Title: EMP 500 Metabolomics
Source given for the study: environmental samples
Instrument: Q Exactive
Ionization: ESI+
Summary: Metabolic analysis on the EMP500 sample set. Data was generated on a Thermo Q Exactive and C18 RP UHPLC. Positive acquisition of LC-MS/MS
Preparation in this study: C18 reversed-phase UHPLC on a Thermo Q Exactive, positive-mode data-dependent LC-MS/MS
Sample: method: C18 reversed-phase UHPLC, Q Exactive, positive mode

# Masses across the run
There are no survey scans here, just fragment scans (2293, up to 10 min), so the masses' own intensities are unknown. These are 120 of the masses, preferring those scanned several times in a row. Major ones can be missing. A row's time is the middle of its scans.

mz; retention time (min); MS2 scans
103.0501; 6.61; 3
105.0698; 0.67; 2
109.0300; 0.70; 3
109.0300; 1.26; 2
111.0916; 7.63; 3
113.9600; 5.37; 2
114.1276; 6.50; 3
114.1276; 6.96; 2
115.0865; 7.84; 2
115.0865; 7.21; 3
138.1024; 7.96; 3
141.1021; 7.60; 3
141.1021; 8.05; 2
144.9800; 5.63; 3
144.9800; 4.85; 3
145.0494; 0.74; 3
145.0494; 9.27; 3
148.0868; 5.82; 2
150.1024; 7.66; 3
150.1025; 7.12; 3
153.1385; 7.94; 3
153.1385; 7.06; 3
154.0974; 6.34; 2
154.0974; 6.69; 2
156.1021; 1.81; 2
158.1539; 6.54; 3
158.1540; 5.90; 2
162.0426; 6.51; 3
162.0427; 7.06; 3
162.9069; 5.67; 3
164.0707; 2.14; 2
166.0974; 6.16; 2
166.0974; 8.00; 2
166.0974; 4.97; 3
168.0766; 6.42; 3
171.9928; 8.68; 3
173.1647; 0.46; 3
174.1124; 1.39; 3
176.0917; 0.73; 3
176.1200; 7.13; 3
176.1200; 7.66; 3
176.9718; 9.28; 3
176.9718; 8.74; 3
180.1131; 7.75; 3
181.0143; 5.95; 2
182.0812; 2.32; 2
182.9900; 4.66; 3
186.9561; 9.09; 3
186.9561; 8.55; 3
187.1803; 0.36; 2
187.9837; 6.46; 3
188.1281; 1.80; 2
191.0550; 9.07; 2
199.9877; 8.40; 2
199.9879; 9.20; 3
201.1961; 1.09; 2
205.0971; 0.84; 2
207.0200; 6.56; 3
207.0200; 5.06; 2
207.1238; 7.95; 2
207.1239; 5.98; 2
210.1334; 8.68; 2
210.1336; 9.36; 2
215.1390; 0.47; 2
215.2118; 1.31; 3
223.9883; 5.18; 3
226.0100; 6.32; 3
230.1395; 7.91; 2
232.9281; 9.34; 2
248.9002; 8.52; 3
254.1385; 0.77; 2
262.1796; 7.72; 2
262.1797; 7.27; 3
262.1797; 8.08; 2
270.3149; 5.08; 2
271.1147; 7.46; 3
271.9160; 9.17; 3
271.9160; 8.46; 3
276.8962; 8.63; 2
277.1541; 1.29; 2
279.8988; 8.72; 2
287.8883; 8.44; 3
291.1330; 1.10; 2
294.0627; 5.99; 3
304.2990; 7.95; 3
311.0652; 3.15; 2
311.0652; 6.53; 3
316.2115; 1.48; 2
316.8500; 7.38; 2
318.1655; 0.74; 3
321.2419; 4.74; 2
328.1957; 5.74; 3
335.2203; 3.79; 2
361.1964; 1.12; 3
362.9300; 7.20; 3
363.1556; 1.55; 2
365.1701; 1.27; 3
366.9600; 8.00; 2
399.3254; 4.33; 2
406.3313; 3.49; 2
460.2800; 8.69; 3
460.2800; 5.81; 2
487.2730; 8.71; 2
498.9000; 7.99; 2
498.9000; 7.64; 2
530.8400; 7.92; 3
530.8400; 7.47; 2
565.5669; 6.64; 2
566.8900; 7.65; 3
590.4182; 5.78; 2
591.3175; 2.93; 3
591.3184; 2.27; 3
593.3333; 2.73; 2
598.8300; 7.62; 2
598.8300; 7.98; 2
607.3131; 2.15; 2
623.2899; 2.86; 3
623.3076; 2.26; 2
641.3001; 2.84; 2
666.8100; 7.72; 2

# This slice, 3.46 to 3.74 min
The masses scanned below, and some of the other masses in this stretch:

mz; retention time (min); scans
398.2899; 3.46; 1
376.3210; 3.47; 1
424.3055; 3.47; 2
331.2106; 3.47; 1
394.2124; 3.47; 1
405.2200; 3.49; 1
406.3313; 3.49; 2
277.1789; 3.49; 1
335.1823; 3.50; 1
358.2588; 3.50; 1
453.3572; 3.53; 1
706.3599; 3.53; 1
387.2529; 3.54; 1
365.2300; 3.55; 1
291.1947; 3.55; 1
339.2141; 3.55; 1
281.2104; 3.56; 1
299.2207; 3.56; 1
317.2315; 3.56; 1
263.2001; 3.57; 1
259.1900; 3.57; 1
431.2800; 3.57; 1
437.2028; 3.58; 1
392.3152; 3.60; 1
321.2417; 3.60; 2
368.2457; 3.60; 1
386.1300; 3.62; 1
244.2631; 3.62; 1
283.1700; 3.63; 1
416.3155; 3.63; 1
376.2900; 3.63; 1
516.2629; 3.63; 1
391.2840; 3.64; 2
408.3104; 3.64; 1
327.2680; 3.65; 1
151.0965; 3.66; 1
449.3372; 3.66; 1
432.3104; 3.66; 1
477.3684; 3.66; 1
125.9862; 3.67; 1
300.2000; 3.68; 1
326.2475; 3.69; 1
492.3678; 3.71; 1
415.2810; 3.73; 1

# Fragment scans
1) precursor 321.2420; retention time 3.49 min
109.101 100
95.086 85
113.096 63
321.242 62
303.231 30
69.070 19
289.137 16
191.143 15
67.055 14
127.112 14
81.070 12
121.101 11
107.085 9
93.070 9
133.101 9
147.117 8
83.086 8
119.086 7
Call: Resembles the [M+H-H2O]+ spectrum of FA 18:2;O (m/z 279.2319); the precursor differs by +C2H2O. That gives C20H33O3+. The scaffold is a hypothesis.
Fragment ions:
  m/z 67.055 C5H7+
  m/z 69.070 C5H9+
  m/z 81.070 C6H9+
  m/z 83.086 C6H11+
  m/z 93.070 C7H9+
  m/z 95.086 C7H11+
  m/z 107.085 C8H11+
  m/z 109.101 C8H13+
  m/z 113.096 C7H13O+
  m/z 119.086 C9H11+
  m/z 121.101 C9H13+
  m/z 127.112 C8H15O+
  m/z 133.101 C10H13+
  m/z 147.117 C11H15+
  m/z 191.143 C13H19O+
  m/z 303.231 C20H31O2+
  m/z 321.242 precursor

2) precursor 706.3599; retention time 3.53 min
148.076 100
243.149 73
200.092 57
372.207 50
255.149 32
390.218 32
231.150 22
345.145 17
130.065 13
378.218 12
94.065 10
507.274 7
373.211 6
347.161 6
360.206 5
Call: Low-mass fragments fit 130.065 C9H8N+, 94.065 C6H8N+.

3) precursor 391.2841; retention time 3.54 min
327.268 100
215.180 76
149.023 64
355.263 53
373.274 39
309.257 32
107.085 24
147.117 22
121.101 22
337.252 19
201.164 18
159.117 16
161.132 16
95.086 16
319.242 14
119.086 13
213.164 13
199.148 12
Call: Tentative: 12-Ketolithocholic acid (C24H38O4, [M+H]+), CC(CCC(=O)O)C1CCC2C3CCC4CC(O)CCC4(C)C3CC(=O)C12C, or a close isomer.
Fragment ions:
  m/z 95.086 C7H11+
  m/z 107.085 C8H11+
  m/z 119.086 C9H11+
  m/z 121.101 C9H13+
  m/z 147.117 C11H15+
  m/z 159.117 C12H15+
  m/z 161.132 C12H17+
  m/z 199.148 C15H19+
  m/z 201.164 C15H21+
  m/z 213.164 C16H21+
  m/z 215.180 C16H23+
  m/z 309.257 C23H33+
  m/z 319.242 C24H31+
  m/z 327.268 C23H35O+
  m/z 337.252 C24H33O+
  m/z 355.263 C24H35O2+
  m/z 373.274 C24H37O3+

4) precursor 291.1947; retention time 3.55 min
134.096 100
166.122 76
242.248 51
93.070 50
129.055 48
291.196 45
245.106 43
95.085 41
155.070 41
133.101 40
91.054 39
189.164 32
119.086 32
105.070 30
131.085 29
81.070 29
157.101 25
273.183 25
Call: The ion is C18H27O3+.
Fragment ions:
  m/z 81.070 C6H9+
  m/z 91.054 C7H7+
  m/z 93.070 C7H9+
  m/z 95.085 C7H11+
  m/z 105.070 C8H9+
  m/z 119.086 C9H11+
  m/z 129.055 C6H9O3+
  m/z 131.085 C10H11+
  m/z 133.101 C10H13+
  m/z 155.070 C8H11O3+
  m/z 157.101 C12H13+
  m/z 189.164 C14H21+
  m/z 291.196 precursor

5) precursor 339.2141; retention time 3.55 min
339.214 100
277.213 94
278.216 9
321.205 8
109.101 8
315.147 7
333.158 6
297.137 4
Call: Tentative composition C17H32NaO5+. This ion alone may not settle the call.
Fragment ions:
  m/z 109.101 C8H13+
  m/z 277.213 C16H30NaO2+
  m/z 339.214 precursor

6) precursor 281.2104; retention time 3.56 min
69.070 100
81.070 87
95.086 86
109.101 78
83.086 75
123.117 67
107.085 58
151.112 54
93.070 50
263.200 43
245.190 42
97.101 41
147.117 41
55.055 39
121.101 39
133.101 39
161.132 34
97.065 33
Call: Level 3: related to the [M+H-H2O]+ ion of 8-hydroxy-8-(3-octyloxiran-2-yl)octanoic acid, CCCCCCCCC1OC1C(O)CCCCCCC(=O)O, with -CH4 (-16.0313 Da). Ion formula C17H29O3+. The scaffold is a hypothesis.
Fragment ions:
  m/z 55.055 C4H7+
  m/z 69.070 C5H9+
  m/z 81.070 C6H9+
  m/z 83.086 C6H11+
  m/z 93.070 C7H9+
  m/z 95.086 C7H11+
  m/z 97.065 C6H9O+
  m/z 97.101 C7H13+
  m/z 107.085 C8H11+
  m/z 109.101 C8H13+
  m/z 121.101 C9H13+
  m/z 123.117 C9H15+
  m/z 133.101 C10H13+
  m/z 147.117 C11H15+
  m/z 161.132 C12H17+
  m/z 245.190 C17H25O+
  m/z 263.200 C17H27O2+

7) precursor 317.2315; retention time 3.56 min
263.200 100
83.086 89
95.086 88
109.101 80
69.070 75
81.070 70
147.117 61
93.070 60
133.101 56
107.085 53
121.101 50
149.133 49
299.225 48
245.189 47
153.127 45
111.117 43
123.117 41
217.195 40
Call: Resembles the [M+H]+ spectrum of Acaranoic acid (CCCCCCCCCCC1CC(C(=O)O)C(C)C(=O)O1, m/z 299.2217); the precursor differs by +H2O. That gives C17H33O5+. The link is tentative.
Fragment ions:
  m/z 69.070 C5H9+
  m/z 81.070 C6H9+
  m/z 83.086 C6H11+
  m/z 93.070 C7H9+
  m/z 95.086 C7H11+
  m/z 107.085 C8H11+
  m/z 109.101 C8H13+
  m/z 111.117 C8H15+
  m/z 121.101 C9H13+
  m/z 123.117 C9H15+
  m/z 133.101 C10H13+
  m/z 147.117 C11H15+
  m/z 149.133 C11H17+
  m/z 153.127 C10H17O+
  m/z 217.195 C16H25+
  m/z 245.189 C17H25O+
  m/z 263.200 C17H27O2+

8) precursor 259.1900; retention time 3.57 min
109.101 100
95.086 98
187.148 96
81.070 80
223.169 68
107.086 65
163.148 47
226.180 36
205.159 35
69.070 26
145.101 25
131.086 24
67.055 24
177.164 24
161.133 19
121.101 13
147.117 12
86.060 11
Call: Likely formula C14H26O4 ([M+H]+, ion C14H27O4+).
Fragment ions:
  m/z 67.055 C5H7+
  m/z 69.070 C5H9+
  m/z 81.070 C6H9+
  m/z 95.086 C7H11+
  m/z 107.086 C8H11+
  m/z 109.101 C8H13+
  m/z 121.101 C9H13+
  m/z 131.086 C10H11+
  m/z 145.101 C11H13+
  m/z 147.117 C11H15+
  m/z 161.133 C12H17+
  m/z 163.148 C12H19+
  m/z 177.164 C13H21+
  m/z 187.148 C14H19+
  m/z 205.159 C14H21O+
  m/z 223.169 C14H23O2+

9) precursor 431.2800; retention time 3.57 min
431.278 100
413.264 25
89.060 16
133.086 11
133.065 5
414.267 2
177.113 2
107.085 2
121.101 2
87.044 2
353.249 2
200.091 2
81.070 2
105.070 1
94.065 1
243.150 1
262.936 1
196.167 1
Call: Low-mass fragments fit 133.086 C6H13O3+, 121.101 C9H13+, 107.085 C8H11+, 105.070 C8H9+, 94.065 C6H8N+, 89.060 C4H9O2+, 87.044 C4H7O2+, 81.070 C6H9+. Often a marker: 133.086 (polyethylene glycol unit), 89.060 (polyethylene glycol unit); isomers are possible.

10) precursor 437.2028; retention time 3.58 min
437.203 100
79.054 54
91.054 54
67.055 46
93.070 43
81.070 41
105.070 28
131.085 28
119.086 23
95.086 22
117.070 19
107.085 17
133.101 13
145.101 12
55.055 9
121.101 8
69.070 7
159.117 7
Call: Ranked ion formulas (unconfirmed): C19H33O11+ 0.59; C20H29N4O7+ 0.35. The first would be C19H32O11 as [M+H]+. Assuming C19H33O11+: assigned ions: 159.117 C12H15+, 145.101 C11H13+, 133.101 C10H13+, 131.085 C10H11+, 121.101 C9H13+, 119.086 C9H11+, 117.070 C9H9+, 107.085 C8H11+, 105.070 C8H9+, 95.086 C7H11+, 93.070 C7H9+, 91.054 C7H7+, 81.070 C6H9+, 79.054 C6H7+, 69.070 C5H9+, 67.055 C5H7+, 55.055 C4H7+.

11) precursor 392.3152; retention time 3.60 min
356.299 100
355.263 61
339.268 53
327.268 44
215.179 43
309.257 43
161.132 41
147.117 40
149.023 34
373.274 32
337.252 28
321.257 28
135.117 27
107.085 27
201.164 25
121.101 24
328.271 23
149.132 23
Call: The ion is C24H42NO3+. Class: Steroids and steroid derivatives. This scan alone may not settle the call.
Fragment ions:
  m/z 107.085 C8H11+
  m/z 121.101 C9H13+
  m/z 135.117 C10H15+
  m/z 147.117 C11H15+
  m/z 149.023 C8H5O3+
  m/z 149.132 C11H17+
  m/z 161.132 C12H17+
  m/z 201.164 C15H21+
  m/z 215.179 C16H23+
  m/z 309.257 C23H33+
  m/z 321.257 C24H33+
  m/z 327.268 C23H35O+
  m/z 339.268 C24H35O+

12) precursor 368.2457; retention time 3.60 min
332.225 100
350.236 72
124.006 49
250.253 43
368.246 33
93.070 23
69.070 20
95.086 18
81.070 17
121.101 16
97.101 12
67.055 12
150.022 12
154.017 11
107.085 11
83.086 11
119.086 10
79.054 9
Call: Losses from the precursor: H2O to 350.236, 2 H2O to 332.225. Low-mass fragments fit 121.101 C9H13+, 119.086 C9H11+, 107.085 C8H11+, 97.101 C7H13+, 95.086 C7H11+, 93.070 C7H9+, 83.086 C6H11+, 81.070 C6H9+, 79.054 C6H7+, 69.070 C5H9+, 67.055 C5H7+. Ranked ion formulas (unconfirmed): C19H35N3O2P+ 0.80. The first would be C19H34N3O2P as [M+H]+.

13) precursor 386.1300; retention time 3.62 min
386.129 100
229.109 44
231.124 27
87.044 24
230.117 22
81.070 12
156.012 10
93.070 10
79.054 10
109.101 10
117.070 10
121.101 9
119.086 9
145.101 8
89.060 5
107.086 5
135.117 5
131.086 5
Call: Likely formula C18H19N5O3S ([M+H]+, ion C18H20N5O3S+). This scan alone may not settle the call.
Fragment ions:
  m/z 79.054 C6H7+
  m/z 81.070 C6H9+
  m/z 87.044 C4H7O2+
  m/z 93.070 C7H9+
  m/z 107.086 C8H11+
  m/z 109.101 C8H13+
  m/z 117.070 C9H9+
  m/z 119.086 C9H11+
  m/z 121.101 C9H13+
  m/z 131.086 C10H11+
  m/z 135.117 C10H15+
  m/z 145.101 C11H13+
  m/z 156.012 C6H6NO2S+
  m/z 229.109 C12H13N4O+
  m/z 230.117 C14H16NO2+
  m/z 231.124 C12H15N4O+
  m/z 386.129 precursor

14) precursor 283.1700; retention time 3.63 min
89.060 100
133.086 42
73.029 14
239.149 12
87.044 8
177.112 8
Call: Low-mass fragments fit 133.086 C6H13O3+, 89.060 C4H9O2+, 87.044 C4H7O2+, 73.029 C3H5O2+. Often a marker: 133.086 (polyethylene glycol unit), 89.060 (polyethylene glycol unit); isomers are possible.

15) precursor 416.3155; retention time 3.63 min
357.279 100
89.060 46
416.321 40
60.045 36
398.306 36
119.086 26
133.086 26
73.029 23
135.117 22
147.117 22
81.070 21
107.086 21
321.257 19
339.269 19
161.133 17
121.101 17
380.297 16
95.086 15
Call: The ion is C26H42NO3+.
Fragment ions:
  m/z 60.045 C2H6NO+
  m/z 73.029 C3H5O2+
  m/z 81.070 C6H9+
  m/z 95.086 C7H11+
  m/z 107.086 C8H11+
  m/z 119.086 C9H11+
  m/z 121.101 C9H13+
  m/z 135.117 C10H15+
  m/z 147.117 C11H15+
  m/z 161.133 C12H17+
  m/z 321.257 C24H33+
  m/z 339.269 C24H35O+
  m/z 357.279 C24H37O2+
  m/z 398.306 C26H40NO2+
  m/z 416.321 precursor

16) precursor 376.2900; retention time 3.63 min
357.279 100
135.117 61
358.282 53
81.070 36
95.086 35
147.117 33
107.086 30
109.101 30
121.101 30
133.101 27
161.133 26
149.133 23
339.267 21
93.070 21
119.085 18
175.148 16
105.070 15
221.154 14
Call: Low-mass fragments fit 161.133 C12H17+, 149.133 C11H17+, 147.117 C11H15+, 135.117 C10H15+, 133.101 C10H13+, 121.101 C9H13+, 119.085 C9H11+, 109.101 C8H13+, 107.086 C8H11+, 105.070 C8H9+, 95.086 C7H11+, 93.070 C7H9+, 81.070 C6H9+.

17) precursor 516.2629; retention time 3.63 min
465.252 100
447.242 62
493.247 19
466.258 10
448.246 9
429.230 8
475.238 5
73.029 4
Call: Ranked ion formulas (unconfirmed): C25H42NO8S+ 0.67. Assuming C25H42NO8S+: assigned product ions: 475.238 C23H39O8S+, 447.242 C22H39O7S+, 429.230 C22H37O6S+, 73.029 C3H5O2+.

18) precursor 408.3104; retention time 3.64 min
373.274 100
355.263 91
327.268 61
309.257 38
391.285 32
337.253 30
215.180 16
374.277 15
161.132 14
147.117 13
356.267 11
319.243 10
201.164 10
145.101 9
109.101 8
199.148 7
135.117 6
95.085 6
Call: [M+NH4]+ of C24H38O4; best candidate, uncertain: 12-Ketolithocholic acid, CC(CCC(=O)O)C1CCC2C3CCC4CC(O)CCC4(C)C3CC(=O)C12C.
Fragment ions:
  m/z 95.085 C7H11+
  m/z 109.101 C8H13+
  m/z 135.117 C10H15+
  m/z 145.101 C11H13+
  m/z 147.117 C11H15+
  m/z 161.132 C12H17+
  m/z 199.148 C15H19+
  m/z 201.164 C15H21+
  m/z 215.180 C16H23+
  m/z 309.257 C23H33+
  m/z 319.243 C24H31+
  m/z 327.268 C23H35O+
  m/z 337.253 C24H33O+
  m/z 355.263 C24H35O2+
  m/z 373.274 C24H37O3+
  m/z 391.285 C24H39O4+
Ranked candidates for C24H38O4 [M+NH4]+:
  12-Ketolithocholic acid, CC(CCC(=O)O)C1CCC2C3CCC4CC(O)CCC4(C)C3CC(=O)C12C, p=0.57
  7beta-Hydroxy-12-oxo-5beta-cholan-24-oic Acid, CC(CCC(=O)O)C1CCC2C3C(O)CC4CCCCC4(C)C3CC(=O)C12C, p=0.07
  3a,7k-chenodeoxy-cholic-acid, CC(CCC(=O)O)C1CCC2C3C(=O)CC4CC(O)CCC4(C)C3CCC12C, p=0.06
  none of these, p=0.30

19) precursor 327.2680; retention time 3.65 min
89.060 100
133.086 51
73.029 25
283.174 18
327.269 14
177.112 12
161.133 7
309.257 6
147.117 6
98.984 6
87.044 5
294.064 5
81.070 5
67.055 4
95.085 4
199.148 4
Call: The ion is C23H35O+. This scan alone may not settle the call. Much of the strong signal is not assigned to this ion.

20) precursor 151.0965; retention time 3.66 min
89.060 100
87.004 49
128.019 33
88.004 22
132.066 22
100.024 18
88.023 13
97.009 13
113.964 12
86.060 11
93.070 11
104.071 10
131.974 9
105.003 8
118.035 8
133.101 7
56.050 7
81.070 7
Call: [M+H]+ of C6H14O4; best candidate, uncertain: Triethylene glycol, OCCOCCOCCO. Much of the strong signal is not assigned to this ion.

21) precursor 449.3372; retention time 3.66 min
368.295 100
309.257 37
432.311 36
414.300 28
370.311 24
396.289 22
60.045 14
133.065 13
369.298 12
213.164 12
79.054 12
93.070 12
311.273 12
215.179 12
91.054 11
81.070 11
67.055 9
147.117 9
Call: The ion is C26H45N2O4+.
Fragment ions:
  m/z 60.045 C2H6NO+
  m/z 67.055 C5H7+
  m/z 79.054 C6H7+
  m/z 81.070 C6H9+
  m/z 91.054 C7H7+
  m/z 93.070 C7H9+
  m/z 133.065 C9H9O+
  m/z 147.117 C11H15+
  m/z 213.164 C16H21+
  m/z 215.179 C16H23+
  m/z 309.257 C23H33+
  m/z 311.273 C23H35+
  m/z 368.295 C25H38NO+
  m/z 370.311 C25H40NO+
  m/z 396.289 C26H38NO2+
  m/z 414.300 C26H40NO3+
  m/z 432.311 C26H42NO4+

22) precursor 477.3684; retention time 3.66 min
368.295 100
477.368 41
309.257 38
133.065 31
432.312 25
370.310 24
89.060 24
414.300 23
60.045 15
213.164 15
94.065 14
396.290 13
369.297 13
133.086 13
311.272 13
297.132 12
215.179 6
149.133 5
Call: Losses from the precursor: C2H7N to 432.312. Low-mass fragments fit 133.086 C6H13O3+, 94.065 C6H8N+, 89.060 C4H9O2+, 60.045 C2H6NO+. Often a marker: 89.060 (polyethylene glycol unit); isomers are possible.

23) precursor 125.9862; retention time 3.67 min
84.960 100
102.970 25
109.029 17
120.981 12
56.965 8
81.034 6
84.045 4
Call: Likely calcium adduct ion: CaC3H4NO2+.

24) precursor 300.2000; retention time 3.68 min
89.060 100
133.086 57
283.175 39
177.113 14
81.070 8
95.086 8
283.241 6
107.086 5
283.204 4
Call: Likely Hexaethylene glycol, OCCOCCOCCOCCOCCOCCO or a close isomer (C12H26O7, [M+NH4]+). Class: Organooxygen compounds.
Fragment ions:
  m/z 81.070 C6H9+
  m/z 89.060 C4H9O2+
  m/z 95.086 C7H11+
  m/z 107.086 C8H11+
  m/z 133.086 C6H13O3+
  m/z 283.175 C12H27O7+
Ranked candidates for C12H26O7 [M+NH4]+:
  Hexaethylene glycol, OCCOCCOCCOCCOCCOCCO, p=0.45
  none of these, p=0.55

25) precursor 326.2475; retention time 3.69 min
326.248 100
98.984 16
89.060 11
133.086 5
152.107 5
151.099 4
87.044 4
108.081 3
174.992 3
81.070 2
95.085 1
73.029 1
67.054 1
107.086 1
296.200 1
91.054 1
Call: Tentative composition C22H32NO+. This scan alone may not settle the call.

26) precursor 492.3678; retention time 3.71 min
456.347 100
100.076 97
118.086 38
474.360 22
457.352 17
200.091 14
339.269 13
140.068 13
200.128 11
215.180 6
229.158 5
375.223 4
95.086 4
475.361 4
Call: Likely Val-DCA, CC(C)C(NC(=O)CCC(C)C1CCC2C3CCC4CC(O)CCC4(C)C3CC(O)C12C)C(=O)O or a close isomer (C29H49NO5, [M+H]+). Class: Steroids and steroid derivatives.
Fragment ions:
  m/z 95.086 C7H11+
  m/z 100.076 C5H10NO+
  m/z 118.086 C5H12NO2+
  m/z 200.091 C9H14NO4+
  m/z 200.128 C10H18NO3+
  m/z 215.180 C16H23+
  m/z 229.158 C16H21O+
  m/z 456.347 C29H46NO3+
  m/z 474.360 C29H48NO4+

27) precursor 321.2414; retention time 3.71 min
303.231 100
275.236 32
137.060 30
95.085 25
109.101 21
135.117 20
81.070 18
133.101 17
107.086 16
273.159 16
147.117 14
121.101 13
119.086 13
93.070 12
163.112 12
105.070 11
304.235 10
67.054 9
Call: [M+H]+ of C20H32O3; a weak lead is 12,15-Epoxy-13,14-dimethyloctadeca-12,14,16-trienoic acid, CC=Cc1oc(CCCCCCCCCCC(=O)O)c(C)c1C or something close to it.
Fragment ions:
  m/z 67.054 C5H7+
  m/z 81.070 C6H9+
  m/z 93.070 C7H9+
  m/z 95.085 C7H11+
  m/z 105.070 C8H9+
  m/z 107.086 C8H11+
  m/z 109.101 C8H13+
  m/z 119.086 C9H11+
  m/z 121.101 C9H13+
  m/z 133.101 C10H13+
  m/z 135.117 C10H15+
  m/z 137.060 C8H9O2+
  m/z 147.117 C11H15+
  m/z 163.112 C11H15O+
  m/z 275.236 C19H31O+
  m/z 303.231 C20H31O2+

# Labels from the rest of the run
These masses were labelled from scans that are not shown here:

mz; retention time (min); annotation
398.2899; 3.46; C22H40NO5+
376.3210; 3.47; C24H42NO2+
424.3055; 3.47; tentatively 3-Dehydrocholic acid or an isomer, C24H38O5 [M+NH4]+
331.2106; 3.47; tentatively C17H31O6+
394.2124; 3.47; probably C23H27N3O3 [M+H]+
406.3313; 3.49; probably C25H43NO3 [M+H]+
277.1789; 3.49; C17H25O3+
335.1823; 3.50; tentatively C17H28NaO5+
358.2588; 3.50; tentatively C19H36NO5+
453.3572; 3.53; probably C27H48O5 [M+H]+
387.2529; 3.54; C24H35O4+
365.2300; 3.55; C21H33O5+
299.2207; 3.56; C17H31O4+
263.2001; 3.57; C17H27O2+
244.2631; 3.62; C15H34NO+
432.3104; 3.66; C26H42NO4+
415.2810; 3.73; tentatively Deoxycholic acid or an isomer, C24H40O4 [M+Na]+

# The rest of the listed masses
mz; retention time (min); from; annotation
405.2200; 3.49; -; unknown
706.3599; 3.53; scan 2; unknown
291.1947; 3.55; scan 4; C18H27O3+
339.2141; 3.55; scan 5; tentatively C17H32NaO5+
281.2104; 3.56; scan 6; C17H29O3+
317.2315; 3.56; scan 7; C17H33O5+
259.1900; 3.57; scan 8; probably C14H26O4 [M+H]+
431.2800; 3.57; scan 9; unknown
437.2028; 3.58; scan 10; unknown
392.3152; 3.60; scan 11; probably C24H42NO3+
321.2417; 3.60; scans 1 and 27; tentatively 12,15-Epoxy-13,14-dimethyloctadeca-12,14,16-trienoic acid or an isomer, C20H32O3 [M+H]+
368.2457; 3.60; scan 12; unknown
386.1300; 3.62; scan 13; probably C18H19N5O3S [M+H]+
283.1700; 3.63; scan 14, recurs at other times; unknown (perhaps background, or a peak's tail)
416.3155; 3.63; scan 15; C26H42NO3+
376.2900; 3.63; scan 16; unknown
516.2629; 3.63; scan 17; unknown
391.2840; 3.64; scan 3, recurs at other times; tentatively 12-Ketolithocholic acid or an isomer, C24H38O4 [M+H]+ (perhaps background, or a peak's tail)
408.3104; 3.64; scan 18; tentatively 12-Ketolithocholic acid, C24H38O4 [M+NH4]+
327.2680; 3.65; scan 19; probably C23H35O+ (the spectrum may be mixed)
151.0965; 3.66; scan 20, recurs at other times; tentatively Triethylene glycol, C6H14O4 [M+H]+ (the spectrum may be mixed), usually a lab contaminant (perhaps background, or a peak's tail)
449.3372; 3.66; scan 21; C26H45N2O4+
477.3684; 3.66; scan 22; unknown
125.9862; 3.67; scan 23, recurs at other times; probably a calcium adduct ion (perhaps background, or a peak's tail)
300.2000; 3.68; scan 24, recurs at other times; likely Hexaethylene glycol or an isomer, C12H26O7 [M+NH4]+, usually a lab contaminant (perhaps background, or a peak's tail)
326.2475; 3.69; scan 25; tentatively C22H32NO+
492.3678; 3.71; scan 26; likely Val-DCA or an isomer, C29H49NO5 [M+H]+